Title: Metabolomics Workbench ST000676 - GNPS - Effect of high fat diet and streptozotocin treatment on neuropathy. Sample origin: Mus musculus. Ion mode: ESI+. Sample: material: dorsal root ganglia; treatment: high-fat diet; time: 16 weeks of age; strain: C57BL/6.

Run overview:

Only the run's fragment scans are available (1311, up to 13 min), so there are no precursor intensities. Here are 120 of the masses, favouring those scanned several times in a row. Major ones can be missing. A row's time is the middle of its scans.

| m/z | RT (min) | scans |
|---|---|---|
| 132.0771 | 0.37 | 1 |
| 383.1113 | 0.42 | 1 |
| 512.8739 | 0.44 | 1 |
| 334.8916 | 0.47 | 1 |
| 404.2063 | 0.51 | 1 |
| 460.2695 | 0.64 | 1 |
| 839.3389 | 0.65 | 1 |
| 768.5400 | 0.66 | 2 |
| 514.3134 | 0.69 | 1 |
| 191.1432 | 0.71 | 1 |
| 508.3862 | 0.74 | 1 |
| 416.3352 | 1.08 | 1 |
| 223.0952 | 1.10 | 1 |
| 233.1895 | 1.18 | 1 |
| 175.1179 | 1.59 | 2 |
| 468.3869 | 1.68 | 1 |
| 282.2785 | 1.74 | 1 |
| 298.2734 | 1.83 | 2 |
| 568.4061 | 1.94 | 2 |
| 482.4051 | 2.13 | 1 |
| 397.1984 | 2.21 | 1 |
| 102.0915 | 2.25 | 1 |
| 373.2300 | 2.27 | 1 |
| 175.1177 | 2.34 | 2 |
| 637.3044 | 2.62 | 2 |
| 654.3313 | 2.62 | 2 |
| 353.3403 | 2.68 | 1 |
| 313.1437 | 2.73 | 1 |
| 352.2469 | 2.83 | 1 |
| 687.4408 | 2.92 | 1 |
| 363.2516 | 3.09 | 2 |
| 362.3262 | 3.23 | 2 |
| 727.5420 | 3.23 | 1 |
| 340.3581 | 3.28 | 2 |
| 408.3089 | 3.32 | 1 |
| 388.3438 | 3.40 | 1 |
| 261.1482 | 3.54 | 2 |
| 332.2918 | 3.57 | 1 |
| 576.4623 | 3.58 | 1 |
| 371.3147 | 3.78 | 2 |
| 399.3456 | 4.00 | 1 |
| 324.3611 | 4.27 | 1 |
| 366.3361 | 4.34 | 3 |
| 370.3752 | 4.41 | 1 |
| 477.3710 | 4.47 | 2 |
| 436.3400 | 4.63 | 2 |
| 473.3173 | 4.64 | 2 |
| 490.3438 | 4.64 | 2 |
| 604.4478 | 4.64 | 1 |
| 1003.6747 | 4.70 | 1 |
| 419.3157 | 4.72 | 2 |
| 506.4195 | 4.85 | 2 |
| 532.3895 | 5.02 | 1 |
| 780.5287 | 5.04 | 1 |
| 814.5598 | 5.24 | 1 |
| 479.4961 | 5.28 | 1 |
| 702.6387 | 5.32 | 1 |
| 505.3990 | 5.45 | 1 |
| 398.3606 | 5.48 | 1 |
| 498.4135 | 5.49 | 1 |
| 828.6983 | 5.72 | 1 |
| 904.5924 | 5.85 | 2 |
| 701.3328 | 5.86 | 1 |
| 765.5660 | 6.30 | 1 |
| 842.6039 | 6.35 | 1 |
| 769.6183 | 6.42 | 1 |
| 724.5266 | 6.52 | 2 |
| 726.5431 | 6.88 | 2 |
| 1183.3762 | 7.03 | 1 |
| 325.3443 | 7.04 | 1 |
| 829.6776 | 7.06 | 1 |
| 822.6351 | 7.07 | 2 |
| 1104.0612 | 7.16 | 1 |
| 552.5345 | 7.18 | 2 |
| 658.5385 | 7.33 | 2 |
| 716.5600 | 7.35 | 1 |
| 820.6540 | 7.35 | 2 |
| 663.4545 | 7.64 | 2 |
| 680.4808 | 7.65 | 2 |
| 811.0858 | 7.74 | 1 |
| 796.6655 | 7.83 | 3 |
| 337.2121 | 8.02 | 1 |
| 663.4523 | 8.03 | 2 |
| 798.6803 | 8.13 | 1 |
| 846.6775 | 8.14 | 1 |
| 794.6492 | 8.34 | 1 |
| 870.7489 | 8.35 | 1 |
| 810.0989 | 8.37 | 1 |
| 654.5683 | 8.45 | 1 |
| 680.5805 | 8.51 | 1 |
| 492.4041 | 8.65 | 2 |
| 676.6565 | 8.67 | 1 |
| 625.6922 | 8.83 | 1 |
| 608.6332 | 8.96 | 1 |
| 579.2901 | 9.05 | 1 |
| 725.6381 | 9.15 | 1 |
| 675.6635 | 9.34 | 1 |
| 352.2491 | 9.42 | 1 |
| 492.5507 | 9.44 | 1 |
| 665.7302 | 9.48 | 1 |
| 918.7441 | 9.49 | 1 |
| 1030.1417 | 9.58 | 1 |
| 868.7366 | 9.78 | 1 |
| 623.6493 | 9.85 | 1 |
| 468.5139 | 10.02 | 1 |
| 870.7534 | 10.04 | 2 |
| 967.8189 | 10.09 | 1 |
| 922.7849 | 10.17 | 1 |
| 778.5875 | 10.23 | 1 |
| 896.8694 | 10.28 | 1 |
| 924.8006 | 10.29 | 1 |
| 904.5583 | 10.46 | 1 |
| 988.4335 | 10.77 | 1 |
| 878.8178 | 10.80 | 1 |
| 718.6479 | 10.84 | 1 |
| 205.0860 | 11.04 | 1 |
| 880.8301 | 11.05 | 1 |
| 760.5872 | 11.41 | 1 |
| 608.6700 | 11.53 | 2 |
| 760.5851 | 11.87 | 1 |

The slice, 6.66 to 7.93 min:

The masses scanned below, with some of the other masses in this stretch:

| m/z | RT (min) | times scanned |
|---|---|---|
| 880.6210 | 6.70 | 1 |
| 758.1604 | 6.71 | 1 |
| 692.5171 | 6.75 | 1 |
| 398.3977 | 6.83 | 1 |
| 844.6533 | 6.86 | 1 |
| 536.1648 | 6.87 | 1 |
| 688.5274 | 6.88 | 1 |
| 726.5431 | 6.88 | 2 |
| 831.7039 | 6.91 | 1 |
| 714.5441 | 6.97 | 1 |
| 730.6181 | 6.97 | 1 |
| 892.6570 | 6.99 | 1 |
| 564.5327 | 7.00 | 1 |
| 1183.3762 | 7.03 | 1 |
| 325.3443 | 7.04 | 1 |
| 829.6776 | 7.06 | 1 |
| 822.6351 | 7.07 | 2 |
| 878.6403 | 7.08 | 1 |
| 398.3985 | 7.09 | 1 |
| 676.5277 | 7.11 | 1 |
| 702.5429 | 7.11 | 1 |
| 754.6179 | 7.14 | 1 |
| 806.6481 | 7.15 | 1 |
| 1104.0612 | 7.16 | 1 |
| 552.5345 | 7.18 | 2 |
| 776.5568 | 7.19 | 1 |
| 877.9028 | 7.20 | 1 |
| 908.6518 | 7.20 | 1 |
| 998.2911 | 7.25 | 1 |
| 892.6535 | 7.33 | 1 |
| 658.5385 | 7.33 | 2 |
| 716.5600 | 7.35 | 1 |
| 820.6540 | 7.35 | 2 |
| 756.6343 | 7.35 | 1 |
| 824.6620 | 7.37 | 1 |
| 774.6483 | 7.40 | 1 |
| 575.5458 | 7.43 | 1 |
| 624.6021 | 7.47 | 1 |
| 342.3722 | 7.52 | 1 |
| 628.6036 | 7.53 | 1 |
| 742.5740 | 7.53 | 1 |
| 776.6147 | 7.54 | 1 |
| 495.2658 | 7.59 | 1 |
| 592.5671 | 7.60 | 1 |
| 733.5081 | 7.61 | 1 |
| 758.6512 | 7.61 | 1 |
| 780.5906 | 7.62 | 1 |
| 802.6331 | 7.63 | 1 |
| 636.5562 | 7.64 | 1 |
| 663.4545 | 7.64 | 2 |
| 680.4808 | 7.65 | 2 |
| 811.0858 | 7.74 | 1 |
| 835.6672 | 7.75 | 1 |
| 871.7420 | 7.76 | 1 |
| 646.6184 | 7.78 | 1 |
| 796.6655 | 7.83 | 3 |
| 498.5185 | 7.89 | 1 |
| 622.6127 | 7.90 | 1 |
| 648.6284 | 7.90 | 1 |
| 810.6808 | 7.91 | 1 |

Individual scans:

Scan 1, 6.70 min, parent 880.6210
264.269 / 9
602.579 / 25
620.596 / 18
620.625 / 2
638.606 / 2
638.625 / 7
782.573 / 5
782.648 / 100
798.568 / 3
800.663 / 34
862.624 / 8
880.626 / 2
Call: Likely formula C46H89NO12S ([M+H]+, ion C46H90NO12S+). Class: Sphingolipids.
Fragment ions:
880.626: precursor
800.663: C46H90NO9+
782.648: C46H88NO8+
620.596: C40H78NO3+
264.269: C18H34N+

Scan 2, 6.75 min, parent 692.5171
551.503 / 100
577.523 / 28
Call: A weak lead: PE 32:0, C37H74NO8P, [M+H]+.
Fragment ions:
551.503: C35H67O4+

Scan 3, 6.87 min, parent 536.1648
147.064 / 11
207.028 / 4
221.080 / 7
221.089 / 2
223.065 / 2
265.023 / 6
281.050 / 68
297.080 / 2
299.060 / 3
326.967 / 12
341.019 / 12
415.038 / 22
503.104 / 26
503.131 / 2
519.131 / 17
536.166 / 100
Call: Reads as siloxane background ion.

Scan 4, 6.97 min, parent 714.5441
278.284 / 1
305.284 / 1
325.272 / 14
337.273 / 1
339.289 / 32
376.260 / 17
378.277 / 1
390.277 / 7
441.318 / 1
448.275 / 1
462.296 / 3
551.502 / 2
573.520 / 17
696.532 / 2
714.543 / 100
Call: Tentative composition C40H77NO7P+.
Fragment ions:
714.543: precursor
696.532: C40H75NO6P+
573.520: C38H69O3+
551.502: C35H67O4+
462.296: C23H45NO6P+
339.289: C21H39O3+
325.272: C20H37O3+

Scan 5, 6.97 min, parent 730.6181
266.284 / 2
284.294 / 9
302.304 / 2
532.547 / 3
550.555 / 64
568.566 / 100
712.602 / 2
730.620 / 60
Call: Probably HexCer 36:0;O2, C42H83NO8, as [M+H]+.
Fragment ions:
730.620: precursor
568.566: C36H74NO3+
550.555: C36H72NO2+
284.294: C18H38NO+

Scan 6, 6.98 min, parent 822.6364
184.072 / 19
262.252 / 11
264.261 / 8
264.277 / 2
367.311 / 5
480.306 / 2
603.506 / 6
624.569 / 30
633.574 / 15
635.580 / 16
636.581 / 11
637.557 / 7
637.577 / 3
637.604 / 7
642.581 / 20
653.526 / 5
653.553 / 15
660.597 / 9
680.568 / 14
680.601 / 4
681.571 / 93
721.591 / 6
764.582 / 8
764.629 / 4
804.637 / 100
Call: Probably HexCer 42:4;O3, C48H87NO9, as [M+H]+.
Fragment ions:
804.637: C48H86NO8+
721.591: C44H81O7+
680.568: C37H78NO9+
642.581: C42H76NO3+
636.581: C44H76O2+•
624.569: C42H74NO2+
262.252: C18H32N+

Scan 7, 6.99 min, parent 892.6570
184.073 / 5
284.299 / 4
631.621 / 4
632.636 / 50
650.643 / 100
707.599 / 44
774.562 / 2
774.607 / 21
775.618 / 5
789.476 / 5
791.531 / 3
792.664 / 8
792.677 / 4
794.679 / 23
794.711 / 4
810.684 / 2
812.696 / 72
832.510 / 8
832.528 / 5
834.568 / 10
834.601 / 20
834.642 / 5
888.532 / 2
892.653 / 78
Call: A weak lead: SHexCer 42:1;O2, C48H93NO11S, [M+H]+.
Fragment ions:
892.653: precursor
834.642: C46H92NO9S+
834.568: C44H84NO11S+
812.696: C48H94NO8+
794.679: C48H92NO7+
792.664: C48H90NO7+
650.643: C42H84NO3+
632.636: C42H82NO2+

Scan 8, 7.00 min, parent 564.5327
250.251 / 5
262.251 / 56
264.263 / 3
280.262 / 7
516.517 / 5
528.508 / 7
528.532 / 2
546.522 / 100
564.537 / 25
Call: A weak lead: Cer 36:2;O2, C36H69NO3, [M+H]+.
Fragment ions:
564.537: precursor
546.522: C36H68NO2+
516.517: C35H66NO+
280.262: C18H34NO+
262.251: C18H32N+
250.251: C17H32N+

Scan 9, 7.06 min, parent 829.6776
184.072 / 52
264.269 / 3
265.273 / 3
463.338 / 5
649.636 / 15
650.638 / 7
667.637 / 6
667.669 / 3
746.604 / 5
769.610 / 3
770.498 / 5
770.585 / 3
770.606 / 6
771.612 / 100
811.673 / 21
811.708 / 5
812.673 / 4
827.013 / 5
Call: Likely formula C47H93N2O7P ([M+H]+, ion C47H94N2O7P+).
Fragment ions:
811.673: C47H92N2O6P+
770.606: C44H85NO7P+
746.604: C42H85NO7P+
184.072: C5H15NO4P+

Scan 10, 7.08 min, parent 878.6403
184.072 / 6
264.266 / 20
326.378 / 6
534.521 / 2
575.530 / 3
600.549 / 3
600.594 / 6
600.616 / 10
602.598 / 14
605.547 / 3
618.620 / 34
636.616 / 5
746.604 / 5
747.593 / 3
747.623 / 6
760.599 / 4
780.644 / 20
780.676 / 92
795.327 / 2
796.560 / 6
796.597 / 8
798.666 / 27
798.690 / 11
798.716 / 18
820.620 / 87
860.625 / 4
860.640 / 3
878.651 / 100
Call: Composition C47H92NO11S+; not identified further. This scan alone may not settle the call.

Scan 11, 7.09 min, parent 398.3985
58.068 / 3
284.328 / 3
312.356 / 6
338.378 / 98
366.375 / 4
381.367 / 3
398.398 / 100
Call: Composition C25H52NO2+; not identified further. Class: Fatty Acyls.
Ranked candidates for C25H51NO2 [M+H]+:
3-(didecylamino)pentanoic acid, CCCCCCCCCCN(CCCCCCCCCC)C(CC)CC(=O)O 0.09
3-[di(undecyl)amino]propanoic acid, CCCCCCCCCCCN(CCCCCCCCCCC)CCC(=O)O 0.06
3-(dioctylamino)nonanoic acid, CCCCCCCCN(CCCCCCCC)C(CCCCCC)CC(=O)O 0.04
3-[di(nonyl)amino]heptanoic acid, CCCCCCCCCN(CCCCCCCCC)C(CCCC)CC(=O)O 0.04
not listed 0.77
Fragment ions:
398.398: precursor
338.378: C23H48N+

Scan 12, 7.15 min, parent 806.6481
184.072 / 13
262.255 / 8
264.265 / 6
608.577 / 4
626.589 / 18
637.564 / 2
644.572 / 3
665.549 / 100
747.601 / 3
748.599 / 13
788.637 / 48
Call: Tentative composition C48H88NO8+. This scan alone may not settle the call.

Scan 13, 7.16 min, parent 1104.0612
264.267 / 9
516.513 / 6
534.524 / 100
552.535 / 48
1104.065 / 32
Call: Tentative composition C70H139N2O6+. Some main peaks are unassigned, so the spectrum may be mixed.

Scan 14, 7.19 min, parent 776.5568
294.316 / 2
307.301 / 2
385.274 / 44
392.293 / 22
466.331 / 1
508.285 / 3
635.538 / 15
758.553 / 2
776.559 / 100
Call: A weak lead: PE O-40:7, C45H78NO7P, [M+H]+.
Fragment ions:
776.559: precursor
635.538: C43H71O3+
508.285: C27H43NO6P+
385.274: C25H37O3+
307.301: C21H39O+

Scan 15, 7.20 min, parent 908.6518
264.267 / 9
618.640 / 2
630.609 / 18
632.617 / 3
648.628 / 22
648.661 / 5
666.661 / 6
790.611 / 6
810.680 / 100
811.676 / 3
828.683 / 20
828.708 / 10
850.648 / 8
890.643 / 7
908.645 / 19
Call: Likely formula C48H93NO12S ([M+H]+, ion C48H94NO12S+). Class: Sphingolipids.
Fragment ions:
908.645: precursor
890.643: C48H92NO11S+
850.648: C46H92NO10S+
810.680: C48H92NO8+
666.661: C43H88NOS+
648.661: C43H86NO2+
648.628: C42H82NO3+
264.267: C18H34N+

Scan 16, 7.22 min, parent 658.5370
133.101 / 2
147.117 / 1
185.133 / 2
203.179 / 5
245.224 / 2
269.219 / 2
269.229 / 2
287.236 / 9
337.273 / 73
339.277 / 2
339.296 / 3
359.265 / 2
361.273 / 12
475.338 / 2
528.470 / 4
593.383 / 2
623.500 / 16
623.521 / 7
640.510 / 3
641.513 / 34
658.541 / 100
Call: Tentative composition C41H72NO5+.
Fragment ions:
658.541: precursor
641.513: C41H69O5+
623.500: C41H67O4+
361.273: C23H37O3+
337.273: C21H37O3+
287.236: C20H31O+
203.179: C15H23+

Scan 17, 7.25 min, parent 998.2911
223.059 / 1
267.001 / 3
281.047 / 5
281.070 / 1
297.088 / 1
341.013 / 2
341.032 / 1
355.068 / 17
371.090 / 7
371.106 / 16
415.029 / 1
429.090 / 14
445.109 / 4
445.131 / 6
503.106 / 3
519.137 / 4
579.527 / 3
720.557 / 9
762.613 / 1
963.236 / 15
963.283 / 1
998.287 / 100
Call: Reads as siloxane background ion. This scan alone may not settle the call.

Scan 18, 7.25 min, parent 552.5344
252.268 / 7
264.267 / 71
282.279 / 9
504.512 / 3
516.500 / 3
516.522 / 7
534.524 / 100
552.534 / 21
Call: Lipid: Cer 18:1;O2/17:0 (C35H69NO3, [M+H]+). Double-bond positions are not determined.
Fragment ions:
552.534: precursor
534.524: C35H68NO2+
282.279: C18H36NO+
264.267: C18H34N+
252.268: C17H34N+

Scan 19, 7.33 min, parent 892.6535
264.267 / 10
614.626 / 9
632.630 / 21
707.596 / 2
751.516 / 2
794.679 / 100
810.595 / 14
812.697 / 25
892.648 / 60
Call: Composition C48H94NO11S+; not identified further.

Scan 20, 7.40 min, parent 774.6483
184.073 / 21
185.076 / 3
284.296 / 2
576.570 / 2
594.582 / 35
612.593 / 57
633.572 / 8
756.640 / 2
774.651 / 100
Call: Precursor loses C6H10O5 to 612.593, C6H12O6 to 594.582.

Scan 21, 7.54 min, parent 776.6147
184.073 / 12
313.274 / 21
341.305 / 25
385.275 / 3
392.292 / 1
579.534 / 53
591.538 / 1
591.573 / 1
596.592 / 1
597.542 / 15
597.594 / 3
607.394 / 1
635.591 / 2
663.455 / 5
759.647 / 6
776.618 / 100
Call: Composition C43H87NO8P+; not identified further. Class: Glycerophospholipids.
Fragment ions:
776.618: precursor
597.594: C42H77O+
597.542: C37H73O5+
579.534: C37H71O4+
385.275: C25H37O3+
341.305: C21H41O3+
313.274: C19H37O3+
184.073: C5H15NO4P+

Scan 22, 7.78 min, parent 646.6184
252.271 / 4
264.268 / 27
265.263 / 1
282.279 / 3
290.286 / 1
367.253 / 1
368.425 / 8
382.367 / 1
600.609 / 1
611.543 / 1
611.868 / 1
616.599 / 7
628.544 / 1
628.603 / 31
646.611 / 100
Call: Likely formula C42H79NO3 ([M+H]+, ion C42H80NO3+). Class: Sphingolipids.
Fragment ions:
646.611: precursor
628.603: C42H78NO2+
616.599: C41H78NO2+
368.425: C25H54N+
282.279: C18H36NO+
264.268: C18H34N+

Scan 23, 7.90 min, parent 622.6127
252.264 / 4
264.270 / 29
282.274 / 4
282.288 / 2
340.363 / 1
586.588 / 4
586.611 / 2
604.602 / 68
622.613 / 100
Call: Composition C40H80NO3+; not identified further. Class: Sphingolipids.
Fragment ions:
622.613: precursor
604.602: C40H78NO2+
586.588: C40H76NO+
264.270: C18H34N+

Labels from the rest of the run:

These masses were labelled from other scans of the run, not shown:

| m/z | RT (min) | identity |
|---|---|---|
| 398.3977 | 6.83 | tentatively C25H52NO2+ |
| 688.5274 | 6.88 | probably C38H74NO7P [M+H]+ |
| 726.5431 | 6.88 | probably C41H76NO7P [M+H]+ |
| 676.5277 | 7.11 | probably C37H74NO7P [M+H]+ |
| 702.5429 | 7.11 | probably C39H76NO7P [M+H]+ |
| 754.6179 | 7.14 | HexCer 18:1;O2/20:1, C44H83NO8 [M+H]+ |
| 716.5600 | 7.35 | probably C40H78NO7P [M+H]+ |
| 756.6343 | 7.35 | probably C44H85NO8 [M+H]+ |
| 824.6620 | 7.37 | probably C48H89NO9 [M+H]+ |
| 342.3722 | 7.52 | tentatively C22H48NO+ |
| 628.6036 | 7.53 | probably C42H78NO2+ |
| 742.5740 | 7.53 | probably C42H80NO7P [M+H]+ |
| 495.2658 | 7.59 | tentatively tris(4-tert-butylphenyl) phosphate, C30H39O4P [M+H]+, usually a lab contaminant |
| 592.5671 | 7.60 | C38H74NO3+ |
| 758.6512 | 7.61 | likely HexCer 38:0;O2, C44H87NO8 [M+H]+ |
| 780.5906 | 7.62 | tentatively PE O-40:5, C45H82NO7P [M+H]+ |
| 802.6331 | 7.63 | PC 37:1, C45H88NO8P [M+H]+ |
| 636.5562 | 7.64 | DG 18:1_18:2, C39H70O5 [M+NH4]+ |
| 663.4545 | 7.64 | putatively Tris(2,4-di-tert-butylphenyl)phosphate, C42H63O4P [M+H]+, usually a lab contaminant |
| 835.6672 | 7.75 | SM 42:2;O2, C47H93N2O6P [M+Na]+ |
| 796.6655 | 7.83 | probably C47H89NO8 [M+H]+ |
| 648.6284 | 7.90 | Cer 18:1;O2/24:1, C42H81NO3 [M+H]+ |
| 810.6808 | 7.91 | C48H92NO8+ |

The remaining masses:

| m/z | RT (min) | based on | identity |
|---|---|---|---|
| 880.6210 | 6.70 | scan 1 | probably C46H89NO12S [M+H]+ |
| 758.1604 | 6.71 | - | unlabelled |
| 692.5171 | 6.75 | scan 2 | tentatively PE 32:0, C37H74NO8P [M+H]+ |
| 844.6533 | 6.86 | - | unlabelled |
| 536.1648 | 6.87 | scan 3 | probably a siloxane background ion |
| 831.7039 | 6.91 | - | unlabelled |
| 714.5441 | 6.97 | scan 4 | tentatively C40H77NO7P+ |
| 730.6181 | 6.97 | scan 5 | likely HexCer 36:0;O2, C42H83NO8 [M+H]+ |
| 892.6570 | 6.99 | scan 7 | tentatively SHexCer 42:1;O2, C48H93NO11S [M+H]+ |
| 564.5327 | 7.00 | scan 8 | tentatively Cer 36:2;O2, C36H69NO3 [M+H]+ |
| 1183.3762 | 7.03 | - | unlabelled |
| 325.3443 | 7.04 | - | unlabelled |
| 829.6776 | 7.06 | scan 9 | probably C47H93N2O7P [M+H]+ |
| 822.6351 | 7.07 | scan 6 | likely HexCer 42:4;O3, C48H87NO9 [M+H]+ |
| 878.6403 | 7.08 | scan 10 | probably C47H92NO11S+ |
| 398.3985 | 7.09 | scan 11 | C25H52NO2+ |
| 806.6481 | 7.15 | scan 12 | tentatively C48H88NO8+ |
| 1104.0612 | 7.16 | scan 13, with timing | probably [2M+H]+ of the molecule that gives 552.5345 (Cer 18:1;O2/17:0) |
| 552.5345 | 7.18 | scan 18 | Cer 18:1;O2/17:0, C35H69NO3 [M+H]+ |
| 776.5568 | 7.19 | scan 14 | tentatively PE O-40:7, C45H78NO7P [M+H]+ |
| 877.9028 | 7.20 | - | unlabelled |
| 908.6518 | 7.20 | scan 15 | probably C48H93NO12S [M+H]+ |
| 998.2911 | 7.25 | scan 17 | probably a siloxane background ion |
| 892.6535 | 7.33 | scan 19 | probably C48H94NO11S+ |
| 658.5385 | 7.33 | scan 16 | tentatively C41H72NO5+ |
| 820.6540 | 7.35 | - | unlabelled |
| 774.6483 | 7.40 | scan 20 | unlabelled |
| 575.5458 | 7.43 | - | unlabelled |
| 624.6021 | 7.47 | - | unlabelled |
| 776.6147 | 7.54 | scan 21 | C43H87NO8P+ |
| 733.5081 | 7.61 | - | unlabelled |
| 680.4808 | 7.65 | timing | probably [M+NH4]+ of the molecule that gives 663.4545 (putatively Tris(2,4-di-tert-butylphenyl)phosphate), usually a lab contaminant |
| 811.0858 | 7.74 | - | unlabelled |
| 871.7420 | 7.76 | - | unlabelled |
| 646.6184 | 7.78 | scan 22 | probably C42H79NO3 [M+H]+ |
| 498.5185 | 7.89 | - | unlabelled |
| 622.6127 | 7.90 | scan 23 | C40H80NO3+ |

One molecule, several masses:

- At 7.18 min, 2 masses probably come from one molecule, Cer 18:1;O2/17:0 (C35H69NO3): 552.5345 [M+H]+ and 1104.0612 [2M+H]+.
- At 7.64 min, 2 masses probably come from one molecule, putatively Tris(2,4-di-tert-butylphenyl)phosphate (C42H63O4P), usually a lab contaminant: 663.4545 [M+H]+ and 680.4808 [M+NH4]+.